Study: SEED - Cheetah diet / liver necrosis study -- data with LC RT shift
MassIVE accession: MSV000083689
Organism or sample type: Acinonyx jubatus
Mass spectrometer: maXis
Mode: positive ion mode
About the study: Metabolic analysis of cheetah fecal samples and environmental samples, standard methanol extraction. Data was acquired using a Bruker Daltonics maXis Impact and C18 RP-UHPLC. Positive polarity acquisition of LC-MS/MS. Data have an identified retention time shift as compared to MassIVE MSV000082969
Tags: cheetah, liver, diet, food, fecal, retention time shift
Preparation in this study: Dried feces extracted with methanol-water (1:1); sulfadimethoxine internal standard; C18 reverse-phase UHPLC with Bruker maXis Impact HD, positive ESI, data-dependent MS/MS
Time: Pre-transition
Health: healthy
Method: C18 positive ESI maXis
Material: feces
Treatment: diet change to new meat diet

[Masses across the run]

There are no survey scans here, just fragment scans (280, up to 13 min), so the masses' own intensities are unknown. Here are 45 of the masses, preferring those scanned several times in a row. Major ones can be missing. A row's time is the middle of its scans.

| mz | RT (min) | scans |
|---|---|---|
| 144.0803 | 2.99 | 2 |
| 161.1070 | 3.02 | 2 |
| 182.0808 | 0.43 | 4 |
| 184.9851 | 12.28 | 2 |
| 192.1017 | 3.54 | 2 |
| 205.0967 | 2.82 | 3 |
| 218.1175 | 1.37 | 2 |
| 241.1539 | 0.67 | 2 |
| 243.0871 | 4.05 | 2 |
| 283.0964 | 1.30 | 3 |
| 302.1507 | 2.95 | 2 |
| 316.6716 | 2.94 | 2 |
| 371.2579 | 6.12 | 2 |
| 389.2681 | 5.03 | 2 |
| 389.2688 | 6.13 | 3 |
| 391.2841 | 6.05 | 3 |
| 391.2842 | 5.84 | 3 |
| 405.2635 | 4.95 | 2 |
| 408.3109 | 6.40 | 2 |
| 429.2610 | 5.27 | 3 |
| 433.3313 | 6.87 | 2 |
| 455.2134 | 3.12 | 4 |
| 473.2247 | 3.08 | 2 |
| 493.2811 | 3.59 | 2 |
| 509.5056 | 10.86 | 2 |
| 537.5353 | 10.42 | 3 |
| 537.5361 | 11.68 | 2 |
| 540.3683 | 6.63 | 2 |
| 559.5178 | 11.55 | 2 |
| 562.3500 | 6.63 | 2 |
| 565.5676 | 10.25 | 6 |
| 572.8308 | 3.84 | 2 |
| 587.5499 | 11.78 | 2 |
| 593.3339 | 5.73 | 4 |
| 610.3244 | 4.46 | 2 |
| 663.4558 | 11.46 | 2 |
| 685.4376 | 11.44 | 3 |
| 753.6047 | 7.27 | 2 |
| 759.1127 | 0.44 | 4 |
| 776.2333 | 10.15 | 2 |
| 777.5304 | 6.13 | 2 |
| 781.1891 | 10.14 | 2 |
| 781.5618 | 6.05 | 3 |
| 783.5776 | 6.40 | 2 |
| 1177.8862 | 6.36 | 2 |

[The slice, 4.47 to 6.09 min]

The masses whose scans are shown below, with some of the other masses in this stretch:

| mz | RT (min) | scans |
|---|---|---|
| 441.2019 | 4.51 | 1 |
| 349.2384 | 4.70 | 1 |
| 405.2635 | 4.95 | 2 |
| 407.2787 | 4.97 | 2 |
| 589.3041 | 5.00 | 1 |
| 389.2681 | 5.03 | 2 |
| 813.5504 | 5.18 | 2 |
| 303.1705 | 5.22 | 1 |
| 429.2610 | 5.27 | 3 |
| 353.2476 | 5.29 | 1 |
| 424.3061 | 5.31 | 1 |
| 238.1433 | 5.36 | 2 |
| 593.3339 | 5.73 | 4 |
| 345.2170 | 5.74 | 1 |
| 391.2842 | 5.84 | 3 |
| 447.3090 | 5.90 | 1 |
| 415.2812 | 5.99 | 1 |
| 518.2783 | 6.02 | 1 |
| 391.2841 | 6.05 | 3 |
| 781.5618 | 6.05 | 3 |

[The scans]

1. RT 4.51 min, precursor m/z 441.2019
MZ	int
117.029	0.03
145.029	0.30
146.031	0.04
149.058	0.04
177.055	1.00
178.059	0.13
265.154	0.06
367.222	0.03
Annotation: Formula C24H28N2O6, ion [M+H]+. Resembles Diferuloyl putrescine (COc1cc(C=CC(=O)NCCCCNC(=O)C=Cc2ccc(O)c(OC)c2)ccc1O) but not peak for peak; possibly an isomer. Class: Benzenoids > Phenols.
Annotated peaks: 117.029 = C3H5N2O3+ | 145.029 = C9H5O2+ | 177.055 = C10H9O3+ | 265.154 = C14H21N2O3+

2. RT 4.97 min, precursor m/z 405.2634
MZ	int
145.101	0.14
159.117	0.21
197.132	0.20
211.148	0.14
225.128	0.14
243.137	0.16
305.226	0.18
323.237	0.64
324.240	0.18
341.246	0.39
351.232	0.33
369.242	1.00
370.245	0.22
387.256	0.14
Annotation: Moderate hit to 3a-7,12-diketo-cholanic-acid, CC(CCC(=O)O)C1CCC2C3C(=O)CC4CC(O)CCC4(C)C3CC(=O)C12C; C24H36O5 as [M+H]+. The formula is firmer than the structure. Compound class: Lipids and lipid-like molecules > Steroids and steroid derivatives.
Annotated peaks: 145.101 = C11H13+ | 159.117 = C12H15+ | 197.132 = C15H17+ | 211.148 = C16H19+ | 243.137 = C16H19O2+ | 305.226 = C23H29+ | 323.237 = C23H31O+ | 351.232 = C24H31O2+ | 369.242 = C24H33O3+

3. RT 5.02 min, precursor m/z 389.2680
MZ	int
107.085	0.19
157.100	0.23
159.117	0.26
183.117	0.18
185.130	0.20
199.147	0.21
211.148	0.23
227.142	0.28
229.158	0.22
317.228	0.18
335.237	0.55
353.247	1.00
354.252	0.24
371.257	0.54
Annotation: The ion is C24H37O4+. (p = 1.00). Class: Steroids and steroid derivatives.
Annotated peaks: 107.085 = C8H11+ | 159.117 = C12H15+ | 183.117 = C14H15+ | 199.147 = C15H19+ | 211.148 = C16H19+ | 227.142 = C16H19O+ | 229.158 = C16H21O+ | 335.237 = C24H31O+ | 353.247 = C24H33O2+ | 371.257 = C24H35O3+

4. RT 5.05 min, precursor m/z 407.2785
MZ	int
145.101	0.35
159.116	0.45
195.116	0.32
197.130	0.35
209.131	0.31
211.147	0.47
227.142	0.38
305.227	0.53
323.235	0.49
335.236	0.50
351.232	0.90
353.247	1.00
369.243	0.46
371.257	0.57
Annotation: The ion is C24H39O5+. (p = 1.00). Class: Steroids and steroid derivatives.
Annotated peaks: 145.101 = C11H13+ | 159.116 = C12H15+ | 195.116 = C15H15+ | 209.131 = C16H17+ | 211.147 = C16H19+ | 305.227 = C23H29+ | 323.235 = C23H31O+ | 335.236 = C24H31O+ | 353.247 = C24H33O2+ | 371.257 = C24H35O3+

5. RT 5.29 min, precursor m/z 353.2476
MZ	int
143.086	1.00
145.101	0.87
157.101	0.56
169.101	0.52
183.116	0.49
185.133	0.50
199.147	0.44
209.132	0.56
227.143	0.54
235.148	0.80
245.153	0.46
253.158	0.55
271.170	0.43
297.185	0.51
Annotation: The ion is C24H33O2+. (p = 1.00). Class: Steroids and steroid derivatives.
Annotated peaks: 143.086 = C11H11+ | 145.101 = C11H13+ | 157.101 = C12H13+ | 169.101 = C13H13+ | 183.116 = C14H15+ | 199.147 = C15H19+ | 209.132 = C16H17+ | 227.143 = C16H19O+ | 235.148 = C18H19+ | 245.153 = C16H21O2+ | 253.158 = C18H21O+ | 271.170 = C18H23O2+ | 297.185 = C20H25O2+

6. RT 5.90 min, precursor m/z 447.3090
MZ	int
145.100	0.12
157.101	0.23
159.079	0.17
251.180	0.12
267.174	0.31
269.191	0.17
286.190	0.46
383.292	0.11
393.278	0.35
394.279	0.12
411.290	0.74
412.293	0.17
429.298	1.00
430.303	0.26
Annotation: The ion is C27H43O5+. (p = 0.99). Class: Steroids and steroid derivatives.
Annotated peaks: 157.101 = C12H13+ | 159.079 = C11H11O+ | 383.292 = C26H39O2+ | 393.278 = C27H37O2+ | 411.290 = C27H39O3+ | 429.298 = C27H41O4+

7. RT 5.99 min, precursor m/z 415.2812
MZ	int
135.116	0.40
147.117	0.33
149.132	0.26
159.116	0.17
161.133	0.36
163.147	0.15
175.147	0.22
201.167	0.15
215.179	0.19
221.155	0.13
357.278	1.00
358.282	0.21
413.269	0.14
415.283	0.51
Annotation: C24H40O4, [M+Na]+: Deoxycholic acid or an isomer (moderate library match). CC(CCC(=O)O)C1CCC2C3CCC4CC(O)CCC4(C)C3CC(O)C12C The isomer ChenoDeoxyCholic acid (CC(CCC(=O)O)C1CCC2C3C(O)CC4CC(O)CCC4(C)C3CCC12C) fits about as well. Compound class: Lipids and lipid-like molecules / Steroids and steroid derivatives.
Annotated peaks: 135.116 = C10H15+ | 147.117 = C11H15+ | 149.132 = C11H17+ | 159.116 = C12H15+ | 161.133 = C12H17+ | 163.147 = C12H19+ | 175.147 = C13H19+ | 215.179 = C16H23+ | 357.278 = C24H37O2+ | 415.283 = C24H40NaO4+ precursor

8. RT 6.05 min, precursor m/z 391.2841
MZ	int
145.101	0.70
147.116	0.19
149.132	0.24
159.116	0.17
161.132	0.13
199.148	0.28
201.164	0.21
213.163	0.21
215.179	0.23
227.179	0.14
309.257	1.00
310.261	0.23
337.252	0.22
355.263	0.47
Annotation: [M+H]+ of 12-Ketolithocholic acid (C24H38O4); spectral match. CC(CCC(=O)O)C1CCC2C3CCC4CC(O)CCC4(C)C3CC(=O)C12C. Belongs to Lipids and lipid-like molecules > Steroids and steroid derivatives.
Annotated peaks: 145.101 = C11H13+ | 147.116 = C11H15+ | 149.132 = C11H17+ | 159.116 = C12H15+ | 161.132 = C12H17+ | 199.148 = C15H19+ | 201.164 = C15H21+ | 213.163 = C16H21+ | 215.179 = C16H23+ | 227.179 = C17H23+ | 309.257 = C23H33+ | 337.252 = C24H33O+ | 355.263 = C24H35O2+

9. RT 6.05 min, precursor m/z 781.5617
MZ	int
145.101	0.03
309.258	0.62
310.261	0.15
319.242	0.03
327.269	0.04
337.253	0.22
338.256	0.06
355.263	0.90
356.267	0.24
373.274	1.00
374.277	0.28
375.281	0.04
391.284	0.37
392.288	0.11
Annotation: Elutes with scan 8, and the two masses fit one molecule, C24H38O4, as [M+H]+ there and [2M+H]+ here. So this ion is probably C48H77O8+.
Annotated peaks: 309.258 = C23H33+ | 337.253 = C24H33O+ | 355.263 = C24H35O2+ | 373.274 = C24H37O3+ | 391.284 = C24H39O4+

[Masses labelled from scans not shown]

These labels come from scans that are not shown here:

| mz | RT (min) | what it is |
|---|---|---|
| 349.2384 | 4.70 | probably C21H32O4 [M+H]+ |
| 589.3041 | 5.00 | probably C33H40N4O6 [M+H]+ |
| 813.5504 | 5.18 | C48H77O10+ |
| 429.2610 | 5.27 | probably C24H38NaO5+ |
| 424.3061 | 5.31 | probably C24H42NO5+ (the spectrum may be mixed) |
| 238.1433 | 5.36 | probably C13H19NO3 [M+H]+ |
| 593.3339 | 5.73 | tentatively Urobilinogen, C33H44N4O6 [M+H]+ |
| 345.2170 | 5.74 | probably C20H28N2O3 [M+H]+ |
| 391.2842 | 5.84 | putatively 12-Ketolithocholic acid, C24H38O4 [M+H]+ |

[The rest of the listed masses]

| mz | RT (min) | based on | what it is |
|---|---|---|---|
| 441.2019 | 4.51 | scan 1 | tentatively Diferuloyl putrescine or an isomer, C24H28N2O6 [M+H]+ |
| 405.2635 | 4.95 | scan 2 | tentatively 3a-7,12-diketo-cholanic-acid or an isomer, C24H36O5 [M+H]+ |
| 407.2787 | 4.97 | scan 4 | C24H39O5+ |
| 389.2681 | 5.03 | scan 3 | C24H37O4+ |
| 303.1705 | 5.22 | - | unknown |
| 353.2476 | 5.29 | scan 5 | C24H33O2+ |
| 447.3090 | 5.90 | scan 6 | C27H43O5+ |
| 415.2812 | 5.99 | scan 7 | tentatively Deoxycholic acid or an isomer, C24H40O4 [M+Na]+ |
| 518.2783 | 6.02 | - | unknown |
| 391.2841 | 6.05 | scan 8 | putatively 12-Ketolithocholic acid, C24H38O4 [M+H]+ |
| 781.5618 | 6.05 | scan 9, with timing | probably [2M+H]+ of the molecule that gives 391.2841 (putatively 12-Ketolithocholic acid) |

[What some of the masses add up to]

- At 6.05 min, 2 masses probably come from one molecule, putatively 12-Ketolithocholic acid (C24H38O4): 391.2841 [M+H]+ and 781.5618 [2M+H]+.